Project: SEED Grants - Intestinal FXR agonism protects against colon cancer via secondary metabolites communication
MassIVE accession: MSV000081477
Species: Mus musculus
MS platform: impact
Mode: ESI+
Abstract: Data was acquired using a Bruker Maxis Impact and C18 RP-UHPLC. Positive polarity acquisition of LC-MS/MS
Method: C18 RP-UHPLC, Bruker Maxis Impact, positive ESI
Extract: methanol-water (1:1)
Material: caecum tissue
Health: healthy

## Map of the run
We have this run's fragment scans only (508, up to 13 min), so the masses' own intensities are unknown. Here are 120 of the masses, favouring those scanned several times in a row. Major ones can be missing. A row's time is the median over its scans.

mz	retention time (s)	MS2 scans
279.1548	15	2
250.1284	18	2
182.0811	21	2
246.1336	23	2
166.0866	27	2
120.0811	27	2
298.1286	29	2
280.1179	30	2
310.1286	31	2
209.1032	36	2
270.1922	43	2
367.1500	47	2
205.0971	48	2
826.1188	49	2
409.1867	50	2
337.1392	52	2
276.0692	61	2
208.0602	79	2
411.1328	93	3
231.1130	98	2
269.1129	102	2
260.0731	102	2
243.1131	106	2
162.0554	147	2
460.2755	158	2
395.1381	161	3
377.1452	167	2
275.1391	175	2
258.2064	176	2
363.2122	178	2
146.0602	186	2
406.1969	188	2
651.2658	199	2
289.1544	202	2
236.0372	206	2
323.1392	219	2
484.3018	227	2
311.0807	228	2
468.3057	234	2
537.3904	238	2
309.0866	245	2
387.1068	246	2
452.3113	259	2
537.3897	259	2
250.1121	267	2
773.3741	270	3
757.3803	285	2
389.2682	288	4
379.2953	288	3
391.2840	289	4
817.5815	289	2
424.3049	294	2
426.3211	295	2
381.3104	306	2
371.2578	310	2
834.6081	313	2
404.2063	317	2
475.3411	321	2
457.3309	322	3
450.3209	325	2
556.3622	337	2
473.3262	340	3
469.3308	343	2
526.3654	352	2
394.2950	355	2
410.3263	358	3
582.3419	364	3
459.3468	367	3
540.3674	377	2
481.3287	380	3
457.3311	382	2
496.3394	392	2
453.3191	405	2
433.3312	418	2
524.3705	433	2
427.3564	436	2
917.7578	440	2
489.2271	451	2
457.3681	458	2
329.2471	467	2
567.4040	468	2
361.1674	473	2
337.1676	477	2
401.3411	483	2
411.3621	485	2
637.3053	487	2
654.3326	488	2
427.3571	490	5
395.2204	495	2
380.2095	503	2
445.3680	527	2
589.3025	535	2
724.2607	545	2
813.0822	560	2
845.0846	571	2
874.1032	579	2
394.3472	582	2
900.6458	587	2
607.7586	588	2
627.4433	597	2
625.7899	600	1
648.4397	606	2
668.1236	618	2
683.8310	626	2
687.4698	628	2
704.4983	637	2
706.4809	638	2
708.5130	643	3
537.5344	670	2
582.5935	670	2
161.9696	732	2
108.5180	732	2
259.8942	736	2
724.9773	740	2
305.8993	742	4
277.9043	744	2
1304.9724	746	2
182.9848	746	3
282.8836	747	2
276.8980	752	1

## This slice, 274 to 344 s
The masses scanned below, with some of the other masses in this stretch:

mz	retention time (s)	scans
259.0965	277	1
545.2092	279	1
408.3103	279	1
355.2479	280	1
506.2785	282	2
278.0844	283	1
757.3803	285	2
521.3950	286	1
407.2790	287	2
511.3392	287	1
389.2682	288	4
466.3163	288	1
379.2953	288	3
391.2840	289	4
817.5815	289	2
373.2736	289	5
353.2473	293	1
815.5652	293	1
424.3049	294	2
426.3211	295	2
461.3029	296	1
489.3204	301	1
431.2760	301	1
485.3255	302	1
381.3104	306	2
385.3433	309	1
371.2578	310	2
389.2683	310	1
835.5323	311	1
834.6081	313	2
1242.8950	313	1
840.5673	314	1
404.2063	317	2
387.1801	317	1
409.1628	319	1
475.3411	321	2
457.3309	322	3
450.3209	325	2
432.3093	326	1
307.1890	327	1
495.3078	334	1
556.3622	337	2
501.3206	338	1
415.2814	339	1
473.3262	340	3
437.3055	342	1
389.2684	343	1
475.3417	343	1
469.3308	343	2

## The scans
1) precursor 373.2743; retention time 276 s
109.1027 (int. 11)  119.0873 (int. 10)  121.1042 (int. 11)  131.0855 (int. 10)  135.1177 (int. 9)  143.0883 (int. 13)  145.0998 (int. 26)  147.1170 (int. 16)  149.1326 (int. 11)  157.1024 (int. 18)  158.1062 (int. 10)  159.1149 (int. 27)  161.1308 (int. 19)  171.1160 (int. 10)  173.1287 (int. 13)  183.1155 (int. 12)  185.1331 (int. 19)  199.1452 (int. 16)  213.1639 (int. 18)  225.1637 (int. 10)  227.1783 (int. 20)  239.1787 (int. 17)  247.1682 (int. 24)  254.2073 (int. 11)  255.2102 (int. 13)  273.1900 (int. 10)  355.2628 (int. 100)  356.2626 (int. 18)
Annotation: Ion formula C24H37O3+; adduct and structure open.

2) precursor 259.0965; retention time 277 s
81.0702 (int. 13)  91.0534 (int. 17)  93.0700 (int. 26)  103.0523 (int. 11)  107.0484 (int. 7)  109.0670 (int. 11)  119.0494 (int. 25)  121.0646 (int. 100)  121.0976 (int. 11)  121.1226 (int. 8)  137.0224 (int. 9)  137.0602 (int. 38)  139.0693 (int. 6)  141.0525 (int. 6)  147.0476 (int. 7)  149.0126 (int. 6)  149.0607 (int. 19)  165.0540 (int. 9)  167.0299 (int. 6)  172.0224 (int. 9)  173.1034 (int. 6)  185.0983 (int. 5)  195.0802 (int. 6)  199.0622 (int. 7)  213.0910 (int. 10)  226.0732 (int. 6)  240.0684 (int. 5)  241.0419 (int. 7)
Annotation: [M+H]+ of C15H14O4; best candidate, uncertain: O-Desmethylangolensin, CC(C(=O)c1ccc(O)cc1O)c1ccc(O)cc1. This scan alone may not settle the call.
Possible structures for C15H14O4 [M+H]+ (probability): O-Desmethylangolensin, CC(C(=O)c1ccc(O)cc1O)c1ccc(O)cc1 (0.54); other (0.46)
Peak assignments: 81.0702 = C6H9+; 91.0534 = C7H7+; 93.0700 = C7H9+; 107.0484 = C7H7O+; 119.0494 = C8H7O+; 121.0646 = C8H9O+; 137.0602 = C8H9O2+; 149.0607 = C9H9O2+; 165.0540 = C9H9O3+ loss of C6H6O; 195.0802 = C14H11O+ loss of CH2O2 + H2O; 213.0910 = C14H13O2+ loss of CH2O2

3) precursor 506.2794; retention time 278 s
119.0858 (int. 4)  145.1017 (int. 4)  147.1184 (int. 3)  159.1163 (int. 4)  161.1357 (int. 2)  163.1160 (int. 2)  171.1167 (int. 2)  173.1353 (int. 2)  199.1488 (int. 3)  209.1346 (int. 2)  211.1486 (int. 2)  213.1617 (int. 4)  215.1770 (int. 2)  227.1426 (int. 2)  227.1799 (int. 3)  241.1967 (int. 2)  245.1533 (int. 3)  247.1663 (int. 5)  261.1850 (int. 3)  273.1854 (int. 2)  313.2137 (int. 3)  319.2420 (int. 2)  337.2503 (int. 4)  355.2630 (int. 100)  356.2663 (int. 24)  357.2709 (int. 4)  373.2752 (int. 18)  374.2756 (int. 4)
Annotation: Ion formula C24H44NO8S+; adduct and structure open. This scan alone may not settle the call.

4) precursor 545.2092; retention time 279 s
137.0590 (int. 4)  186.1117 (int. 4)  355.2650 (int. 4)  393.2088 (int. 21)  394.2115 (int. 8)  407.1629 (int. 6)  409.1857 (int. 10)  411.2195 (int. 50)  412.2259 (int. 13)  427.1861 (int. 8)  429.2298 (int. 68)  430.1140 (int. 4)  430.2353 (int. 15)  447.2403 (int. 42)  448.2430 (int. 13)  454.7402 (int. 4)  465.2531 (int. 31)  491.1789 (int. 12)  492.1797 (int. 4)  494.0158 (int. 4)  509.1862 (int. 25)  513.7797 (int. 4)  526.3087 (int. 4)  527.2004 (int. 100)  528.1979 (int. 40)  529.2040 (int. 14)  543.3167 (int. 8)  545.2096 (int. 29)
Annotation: Losses from the precursor: H2O to 527.2004, 3 H2O to 491.1789, SO3 to 465.2531. No confident formula. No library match.

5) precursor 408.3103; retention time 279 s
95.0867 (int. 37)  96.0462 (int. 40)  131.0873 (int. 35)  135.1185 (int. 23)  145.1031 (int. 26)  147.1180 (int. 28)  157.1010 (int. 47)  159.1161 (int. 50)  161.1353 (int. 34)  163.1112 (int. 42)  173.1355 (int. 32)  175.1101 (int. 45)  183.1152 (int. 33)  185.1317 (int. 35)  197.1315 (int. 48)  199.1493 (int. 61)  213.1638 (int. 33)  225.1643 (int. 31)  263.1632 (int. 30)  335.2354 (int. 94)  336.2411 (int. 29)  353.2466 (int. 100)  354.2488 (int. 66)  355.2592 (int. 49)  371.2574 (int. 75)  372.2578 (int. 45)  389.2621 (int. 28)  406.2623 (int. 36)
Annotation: Ion formula probably C24H42NO4+. This ion alone may not settle the call. Some main peaks are unassigned, so the spectrum may be mixed.

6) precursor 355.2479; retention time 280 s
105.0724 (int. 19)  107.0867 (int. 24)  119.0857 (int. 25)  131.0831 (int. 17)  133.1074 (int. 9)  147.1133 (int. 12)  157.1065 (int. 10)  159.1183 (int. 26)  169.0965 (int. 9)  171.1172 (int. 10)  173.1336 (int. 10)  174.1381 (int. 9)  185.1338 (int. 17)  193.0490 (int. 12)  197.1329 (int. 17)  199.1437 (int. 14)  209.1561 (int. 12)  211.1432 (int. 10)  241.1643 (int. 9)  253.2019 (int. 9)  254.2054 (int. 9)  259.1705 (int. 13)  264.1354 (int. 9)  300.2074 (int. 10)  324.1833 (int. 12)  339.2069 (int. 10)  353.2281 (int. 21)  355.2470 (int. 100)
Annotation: Ion formula probably C20H35O5+.

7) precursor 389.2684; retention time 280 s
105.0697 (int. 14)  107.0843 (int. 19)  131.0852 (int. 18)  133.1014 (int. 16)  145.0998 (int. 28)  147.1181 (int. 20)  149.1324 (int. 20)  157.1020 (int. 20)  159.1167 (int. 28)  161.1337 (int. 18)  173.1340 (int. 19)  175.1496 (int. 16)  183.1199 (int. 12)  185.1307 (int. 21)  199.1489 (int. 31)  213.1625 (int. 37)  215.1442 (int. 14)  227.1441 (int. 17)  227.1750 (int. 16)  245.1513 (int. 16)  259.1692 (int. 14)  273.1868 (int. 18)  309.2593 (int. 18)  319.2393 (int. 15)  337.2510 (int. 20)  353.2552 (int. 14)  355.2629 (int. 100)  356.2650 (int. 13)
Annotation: Ion formula C24H37O4+; adduct and structure open. This scan alone may not settle the call.

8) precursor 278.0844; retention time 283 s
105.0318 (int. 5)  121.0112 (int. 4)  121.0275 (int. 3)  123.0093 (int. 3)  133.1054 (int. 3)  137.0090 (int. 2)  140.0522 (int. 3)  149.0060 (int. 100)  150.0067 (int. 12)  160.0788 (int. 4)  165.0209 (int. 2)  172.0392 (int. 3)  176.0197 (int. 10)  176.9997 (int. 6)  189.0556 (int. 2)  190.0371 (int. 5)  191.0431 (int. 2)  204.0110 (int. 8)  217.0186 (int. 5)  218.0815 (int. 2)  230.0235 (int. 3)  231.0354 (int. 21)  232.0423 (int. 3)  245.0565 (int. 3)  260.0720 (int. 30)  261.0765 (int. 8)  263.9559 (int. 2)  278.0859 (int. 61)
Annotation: Ion formula probably C14H16NO3S+.
Peak assignments: 121.0112 = C7H5S+; 149.0060 = C8H5OS+; 176.9997 = C9H5O2S+; 204.0110 = C10H6NO2S+ loss of C4H10O; 231.0354 = C12H9NO2S+•; 278.0859 = C14H16NO3S+ (precursor)

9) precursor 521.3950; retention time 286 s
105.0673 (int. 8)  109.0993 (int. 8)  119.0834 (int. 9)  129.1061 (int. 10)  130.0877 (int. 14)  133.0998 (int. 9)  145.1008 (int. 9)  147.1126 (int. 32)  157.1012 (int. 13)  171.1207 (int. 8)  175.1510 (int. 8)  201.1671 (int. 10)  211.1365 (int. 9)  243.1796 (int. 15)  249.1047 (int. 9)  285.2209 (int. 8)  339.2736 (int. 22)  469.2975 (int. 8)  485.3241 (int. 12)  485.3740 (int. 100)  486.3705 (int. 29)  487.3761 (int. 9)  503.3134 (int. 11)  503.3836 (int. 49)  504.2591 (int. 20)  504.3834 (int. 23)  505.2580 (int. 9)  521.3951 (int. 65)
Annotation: Ion C30H53N2O5+, likely [M+H]+ of C30H52N2O5; structure open. Class: Steroids and steroid derivatives.
Possible structures for C30H52N2O5 [M+H]+ (probability): Lys-CDCA, CC(CCC(=O)NC(CCCCN)C(=O)O)C1CCC2C3C(O)CC4CC(O)CCC4(C)C3CCC12C (0.08); CC(CCC(=O)NCCCCC(N)C(=O)O)C1CCC2C3CCC4CC(O)CCC4(C)C3CC(O)C12C (0.05); CC(CCC(=O)NCCCCC(N)C(=O)O)C1CCC2C3C(O)CC4CC(O)CCC4(C)C3CCC12C (in silico) (0.04); other (0.83)
Peak assignments: 145.1008 = C11H13+; 147.1126 = C6H15N2O2+; 157.1012 = C12H13+; 285.2209 = C20H29O+; 485.3740 = C30H49N2O3+ loss of 2 H2O; 503.3836 = C30H51N2O4+ loss of H2O; 521.3951 = C30H53N2O5+ (precursor)

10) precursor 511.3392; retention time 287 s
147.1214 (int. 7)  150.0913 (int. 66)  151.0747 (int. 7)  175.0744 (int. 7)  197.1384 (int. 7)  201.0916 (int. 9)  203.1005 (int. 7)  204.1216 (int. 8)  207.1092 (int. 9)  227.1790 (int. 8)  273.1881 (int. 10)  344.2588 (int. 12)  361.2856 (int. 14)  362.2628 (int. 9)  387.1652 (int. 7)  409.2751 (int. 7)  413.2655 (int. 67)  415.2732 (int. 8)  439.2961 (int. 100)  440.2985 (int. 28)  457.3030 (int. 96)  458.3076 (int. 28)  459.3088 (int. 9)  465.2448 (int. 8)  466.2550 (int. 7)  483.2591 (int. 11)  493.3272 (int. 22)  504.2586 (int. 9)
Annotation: Ion formula probably C27H47N2O7+. This scan alone may not settle the call.
Peak assignments: 150.0913 = C9H12NO+; 151.0747 = C9H11O2+; 201.0916 = C13H13O2+; 227.1790 = C17H23+; 344.2588 = C22H34NO2+; 361.2856 = C22H37N2O2+; 413.2655 = C21H37N2O6+ loss of C6H10O; 439.2961 = C27H39N2O3+; 457.3030 = C24H43NO7+•; 493.3272 = C27H45N2O6+ loss of H2O

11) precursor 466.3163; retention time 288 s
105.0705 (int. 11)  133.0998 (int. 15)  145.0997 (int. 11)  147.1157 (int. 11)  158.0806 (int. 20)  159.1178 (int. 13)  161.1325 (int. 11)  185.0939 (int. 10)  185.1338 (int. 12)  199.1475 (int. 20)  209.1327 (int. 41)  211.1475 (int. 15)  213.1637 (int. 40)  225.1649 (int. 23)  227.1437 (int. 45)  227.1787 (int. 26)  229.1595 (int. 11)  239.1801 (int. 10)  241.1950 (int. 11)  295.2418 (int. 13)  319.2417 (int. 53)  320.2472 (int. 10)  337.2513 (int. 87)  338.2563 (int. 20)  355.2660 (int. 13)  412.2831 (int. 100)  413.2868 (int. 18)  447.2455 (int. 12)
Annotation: Likely glycocholic acid, CC(CCC(=O)NCC(=O)O)C1CCC2C3C(O)CC4CC(O)CCC4(C)C3CC(O)C12C or a close isomer (C26H43NO6, [M+H]+). Class: Steroids and steroid derivatives.
Possible structures for C26H43NO6 [M+H]+ (probability): glycocholic acid, CC(CCC(=O)NCC(=O)O)C1CCC2C3C(O)CC4CC(O)CCC4(C)C3CC(O)C12C (0.42); other (0.58)
Peak assignments: 105.0705 = C8H9+; 158.0806 = C7H12NO3+; 159.1178 = C12H15+; 161.1325 = C12H17+; 199.1475 = C15H19+; 209.1327 = C16H17+; 211.1475 = C16H19+; 213.1637 = C16H21+; 225.1649 = C17H21+; 227.1437 = C16H19O+; 227.1787 = C17H23+; 229.1595 = C16H21O+; 239.1801 = C18H23+; 241.1950 = C18H25+; 319.2417 = C24H31+; 412.2831 = C23H40O6+•

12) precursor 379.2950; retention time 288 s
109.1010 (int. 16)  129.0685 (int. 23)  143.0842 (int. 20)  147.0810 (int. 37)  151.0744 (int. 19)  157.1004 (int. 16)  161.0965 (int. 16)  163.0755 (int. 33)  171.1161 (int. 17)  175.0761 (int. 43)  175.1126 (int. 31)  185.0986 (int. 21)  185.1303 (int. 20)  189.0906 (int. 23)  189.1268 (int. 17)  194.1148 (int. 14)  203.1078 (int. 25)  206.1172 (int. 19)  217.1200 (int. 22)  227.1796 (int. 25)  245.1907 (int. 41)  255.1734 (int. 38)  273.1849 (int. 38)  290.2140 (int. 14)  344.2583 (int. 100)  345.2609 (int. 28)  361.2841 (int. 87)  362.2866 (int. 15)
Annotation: Ion formula probably C22H39N2O3+.
Peak assignments: 109.1010 = C8H13+; 147.0810 = C10H11O+; 157.1004 = C12H13+; 161.0965 = C11H13O+; 163.0755 = C10H11O2+; 171.1161 = C13H15+; 175.0761 = C11H11O2+; 175.1126 = C12H15O+; 189.0906 = C12H13O2+; 189.1268 = C13H17O+; 203.1078 = C13H15O2+; 206.1172 = C12H16NO2+; 245.1907 = C17H25O+; 344.2583 = C22H34NO2+ loss of H2O + NH3; 361.2841 = C22H37N2O2+ loss of H2O

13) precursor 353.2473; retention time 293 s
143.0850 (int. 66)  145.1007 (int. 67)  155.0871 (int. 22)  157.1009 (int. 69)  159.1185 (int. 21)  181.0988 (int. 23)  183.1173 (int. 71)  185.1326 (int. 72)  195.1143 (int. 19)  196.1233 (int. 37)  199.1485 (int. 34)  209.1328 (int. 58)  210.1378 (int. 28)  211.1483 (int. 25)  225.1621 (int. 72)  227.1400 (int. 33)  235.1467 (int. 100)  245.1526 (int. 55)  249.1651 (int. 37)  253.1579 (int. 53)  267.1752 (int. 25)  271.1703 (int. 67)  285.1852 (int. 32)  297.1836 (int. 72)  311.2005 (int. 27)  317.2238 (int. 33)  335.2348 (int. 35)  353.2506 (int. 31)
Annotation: Ion formula C24H33O2+; adduct and structure open. Class: Steroids and steroid derivatives. May be an in-source fragment.
Peak assignments: 143.0850 = C11H11+; 145.1007 = C11H13+; 157.1009 = C12H13+; 183.1173 = C14H15+; 185.1326 = C14H17+; 199.1485 = C15H19+; 209.1328 = C16H17+; 211.1483 = C16H19+; 249.1651 = C19H21+; 253.1579 = C18H21O+; 267.1752 = C19H23O+ loss of C5H10O; 271.1703 = C18H23O2+ loss of C6H10; 285.1852 = C19H25O2+ loss of C5H8; 311.2005 = C21H27O2+ loss of C3H6; 353.2506 = C24H33O2+ (precursor)

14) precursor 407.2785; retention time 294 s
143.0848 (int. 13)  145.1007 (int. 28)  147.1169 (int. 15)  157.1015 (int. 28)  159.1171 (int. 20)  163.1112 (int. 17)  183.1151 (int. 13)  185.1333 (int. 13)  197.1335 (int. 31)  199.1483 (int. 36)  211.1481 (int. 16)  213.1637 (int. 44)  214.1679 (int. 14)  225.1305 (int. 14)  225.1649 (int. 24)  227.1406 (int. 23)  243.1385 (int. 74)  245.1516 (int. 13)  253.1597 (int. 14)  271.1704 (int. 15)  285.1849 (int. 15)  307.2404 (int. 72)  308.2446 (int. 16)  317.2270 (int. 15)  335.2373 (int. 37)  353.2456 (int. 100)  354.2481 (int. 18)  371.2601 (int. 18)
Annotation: Likely 3-alpha-7-beta-12-keto, CC(CCC(=O)O)C1CCC2C3C(O)CC4CC(O)CCC4(C)C3CC(=O)C12C (C24H38O5, [M+H]+).

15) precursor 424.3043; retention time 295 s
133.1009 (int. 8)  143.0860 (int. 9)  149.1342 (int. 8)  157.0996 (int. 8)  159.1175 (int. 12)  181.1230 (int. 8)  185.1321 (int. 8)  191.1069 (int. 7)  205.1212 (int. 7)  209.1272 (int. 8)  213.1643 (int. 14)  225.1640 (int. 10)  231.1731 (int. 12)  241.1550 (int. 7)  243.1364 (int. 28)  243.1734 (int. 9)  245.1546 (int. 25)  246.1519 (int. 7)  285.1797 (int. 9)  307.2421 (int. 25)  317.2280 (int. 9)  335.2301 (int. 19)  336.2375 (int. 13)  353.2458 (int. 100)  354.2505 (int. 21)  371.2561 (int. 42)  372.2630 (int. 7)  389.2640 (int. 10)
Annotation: Ion formula C24H42NO5+; adduct and structure open. This scan alone may not settle the call.

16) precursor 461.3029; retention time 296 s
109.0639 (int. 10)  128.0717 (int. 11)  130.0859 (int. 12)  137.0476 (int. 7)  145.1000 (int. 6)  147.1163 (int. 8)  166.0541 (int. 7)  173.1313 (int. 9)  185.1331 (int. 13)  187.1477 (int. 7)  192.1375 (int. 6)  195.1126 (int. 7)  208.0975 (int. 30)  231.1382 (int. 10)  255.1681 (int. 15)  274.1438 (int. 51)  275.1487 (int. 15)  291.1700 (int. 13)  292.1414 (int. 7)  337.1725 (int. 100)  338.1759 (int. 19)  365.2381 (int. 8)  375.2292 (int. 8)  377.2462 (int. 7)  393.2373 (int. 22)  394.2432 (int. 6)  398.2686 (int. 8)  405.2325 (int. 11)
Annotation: Ion formula probably C26H41N2O5+. This scan alone may not settle the call.

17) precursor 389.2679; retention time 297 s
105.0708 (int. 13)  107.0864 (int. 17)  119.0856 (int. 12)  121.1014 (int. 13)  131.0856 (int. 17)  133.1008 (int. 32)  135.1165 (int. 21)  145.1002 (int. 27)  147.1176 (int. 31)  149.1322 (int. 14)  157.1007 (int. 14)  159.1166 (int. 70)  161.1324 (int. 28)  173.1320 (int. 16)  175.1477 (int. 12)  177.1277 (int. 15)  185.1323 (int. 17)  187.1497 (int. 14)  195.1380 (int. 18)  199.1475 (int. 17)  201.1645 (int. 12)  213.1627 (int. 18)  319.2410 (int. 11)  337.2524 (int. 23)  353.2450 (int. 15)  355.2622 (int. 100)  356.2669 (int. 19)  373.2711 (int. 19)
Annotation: Ion formula C24H37O4+; adduct and structure open. Class: Steroids and steroid derivatives.
Peak assignments: 105.0708 = C8H9+; 107.0864 = C8H11+; 119.0856 = C9H11+; 121.1014 = C9H13+; 131.0856 = C10H11+; 133.1008 = C10H13+; 135.1165 = C10H15+; 147.1176 = C11H15+; 149.1322 = C11H17+; 157.1007 = C12H13+; 159.1166 = C12H15+; 161.1324 = C12H17+; 173.1320 = C13H17+; 175.1477 = C13H19+; 177.1277 = C12H17O+; 185.1323 = C14H17+; 195.1380 = C12H19O2+; 199.1475 = C15H19+; 201.1645 = C15H21+

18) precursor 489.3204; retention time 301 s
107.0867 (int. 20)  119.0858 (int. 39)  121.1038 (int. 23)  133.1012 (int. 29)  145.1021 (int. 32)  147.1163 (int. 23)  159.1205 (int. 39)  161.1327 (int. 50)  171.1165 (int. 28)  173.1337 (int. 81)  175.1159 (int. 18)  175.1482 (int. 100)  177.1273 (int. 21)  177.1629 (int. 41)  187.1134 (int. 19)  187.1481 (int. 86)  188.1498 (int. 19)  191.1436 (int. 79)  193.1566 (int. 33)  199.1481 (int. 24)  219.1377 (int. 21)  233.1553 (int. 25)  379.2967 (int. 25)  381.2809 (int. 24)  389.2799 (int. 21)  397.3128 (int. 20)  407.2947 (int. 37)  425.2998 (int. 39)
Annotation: Ion C29H45O6+, likely [M+H]+ of C29H44O6; structure open.
Possible structures for C29H44O6 [M+H]+ (probability): CC1(C)CCC2(C(=O)O)CCC3=C(CCC4C3(C)CCC3C4(C)CC(O)C(O)C3(C)C(=O)O)C2C1 (0.15); other (0.85)
Peak assignments: 119.0858 = C9H11+; 133.1012 = C10H13+; 145.1021 = C11H13+; 147.1163 = C11H15+; 161.1327 = C12H17+; 171.1165 = C13H15+; 173.1337 = C13H17+; 175.1482 = C13H19+; 177.1273 = C12H17O+; 187.1481 = C14H19+; 191.1436 = C13H19O+; 199.1481 = C15H19+; 219.1377 = C14H19O2+; 381.2809 = C26H37O2+; 407.2947 = C28H39O2+

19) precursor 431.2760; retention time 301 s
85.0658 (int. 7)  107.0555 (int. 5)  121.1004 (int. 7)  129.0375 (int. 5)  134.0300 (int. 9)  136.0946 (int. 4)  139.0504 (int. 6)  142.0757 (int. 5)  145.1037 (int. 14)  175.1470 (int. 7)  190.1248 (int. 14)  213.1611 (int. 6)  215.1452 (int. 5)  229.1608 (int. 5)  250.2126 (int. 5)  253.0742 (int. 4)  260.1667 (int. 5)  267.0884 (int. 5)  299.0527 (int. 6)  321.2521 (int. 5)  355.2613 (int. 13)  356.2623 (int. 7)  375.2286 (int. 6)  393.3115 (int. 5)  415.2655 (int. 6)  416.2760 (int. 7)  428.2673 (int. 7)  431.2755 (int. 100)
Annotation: Ion formula probably C24H40NaO5+. This scan alone may not settle the call.

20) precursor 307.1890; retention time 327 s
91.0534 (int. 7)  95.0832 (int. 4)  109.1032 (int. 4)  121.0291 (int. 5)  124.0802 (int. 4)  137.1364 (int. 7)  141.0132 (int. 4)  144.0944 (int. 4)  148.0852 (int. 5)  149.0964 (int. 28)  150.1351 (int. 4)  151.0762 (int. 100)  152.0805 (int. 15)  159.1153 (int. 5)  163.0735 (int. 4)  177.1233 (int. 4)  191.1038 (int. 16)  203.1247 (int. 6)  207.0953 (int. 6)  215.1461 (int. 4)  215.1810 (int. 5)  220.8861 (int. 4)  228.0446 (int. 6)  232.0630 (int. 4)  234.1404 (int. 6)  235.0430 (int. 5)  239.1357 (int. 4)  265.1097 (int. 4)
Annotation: Fragments with one fitting formula: 149.0964 C10H13O+. Formula candidates: C18H27O4+, score 0.14. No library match.

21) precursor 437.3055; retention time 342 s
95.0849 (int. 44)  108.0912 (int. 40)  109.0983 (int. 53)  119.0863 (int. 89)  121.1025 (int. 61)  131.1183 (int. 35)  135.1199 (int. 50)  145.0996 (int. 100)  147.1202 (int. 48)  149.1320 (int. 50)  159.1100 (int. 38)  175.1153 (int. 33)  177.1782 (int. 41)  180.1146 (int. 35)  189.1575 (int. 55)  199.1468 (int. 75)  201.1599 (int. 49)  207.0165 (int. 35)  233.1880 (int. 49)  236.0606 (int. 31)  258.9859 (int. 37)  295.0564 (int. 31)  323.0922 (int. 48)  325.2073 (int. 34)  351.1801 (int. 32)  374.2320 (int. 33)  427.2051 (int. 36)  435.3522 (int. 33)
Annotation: Ion formula probably C29H41O3+.

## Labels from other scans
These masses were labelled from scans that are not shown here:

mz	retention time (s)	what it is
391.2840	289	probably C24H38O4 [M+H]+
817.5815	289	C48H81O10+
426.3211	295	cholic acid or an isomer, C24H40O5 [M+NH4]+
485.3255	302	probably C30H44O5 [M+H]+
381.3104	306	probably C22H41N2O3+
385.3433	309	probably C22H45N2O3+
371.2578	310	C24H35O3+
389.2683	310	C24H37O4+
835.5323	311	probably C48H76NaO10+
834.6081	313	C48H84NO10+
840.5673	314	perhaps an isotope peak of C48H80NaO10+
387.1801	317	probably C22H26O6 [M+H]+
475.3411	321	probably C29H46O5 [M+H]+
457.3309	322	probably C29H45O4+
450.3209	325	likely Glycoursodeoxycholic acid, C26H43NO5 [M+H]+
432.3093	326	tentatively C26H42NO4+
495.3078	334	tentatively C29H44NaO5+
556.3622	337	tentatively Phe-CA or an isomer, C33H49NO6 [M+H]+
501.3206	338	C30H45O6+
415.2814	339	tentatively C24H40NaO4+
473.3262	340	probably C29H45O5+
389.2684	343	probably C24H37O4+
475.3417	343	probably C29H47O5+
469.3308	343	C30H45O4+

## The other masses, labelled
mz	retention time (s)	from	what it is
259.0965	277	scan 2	tentatively O-Desmethylangolensin, C15H14O4 [M+H]+
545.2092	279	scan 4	not assigned
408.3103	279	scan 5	tentatively C24H42NO4+ (the spectrum may be mixed)
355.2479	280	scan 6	tentatively C20H35O5+
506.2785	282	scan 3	probably C24H44NO8S+
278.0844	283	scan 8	tentatively C14H16NO3S+
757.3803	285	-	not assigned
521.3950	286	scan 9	probably C30H52N2O5 [M+H]+
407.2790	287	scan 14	likely 3-alpha-7-beta-12-keto, C24H38O5 [M+H]+
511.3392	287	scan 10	tentatively C27H47N2O7+
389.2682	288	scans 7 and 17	probably C24H37O4+
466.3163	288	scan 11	likely glycocholic acid or an isomer, C26H43NO6 [M+H]+
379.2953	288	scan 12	tentatively C22H39N2O3+
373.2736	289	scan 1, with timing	probably [M+H-H2O]+ of the molecule that gives 391.2840 (C24H38O4)
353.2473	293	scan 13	C24H33O2+
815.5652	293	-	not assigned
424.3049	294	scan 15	probably C24H42NO5+
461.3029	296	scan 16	tentatively C26H41N2O5+
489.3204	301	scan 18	probably C29H44O6 [M+H]+
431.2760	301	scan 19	tentatively C24H40NaO5+
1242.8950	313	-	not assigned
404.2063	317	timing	probably [M+NH4]+ of the molecule that gives 387.1801 (C22H26O6)
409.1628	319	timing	probably [M+Na]+ of the molecule that gives 387.1801 (C22H26O6)
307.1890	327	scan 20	not assigned
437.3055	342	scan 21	tentatively C29H41O3+

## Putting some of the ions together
- At 289 s, 2 masses probably come from one molecule, C24H38O4: 391.2840 [M+H]+ and 373.2736 [M+H-H2O]+.
- At 317 s, 3 masses probably come from one molecule, C22H26O6: 387.1801 [M+H]+, 409.1628 [M+Na]+ and 404.2063 [M+NH4]+.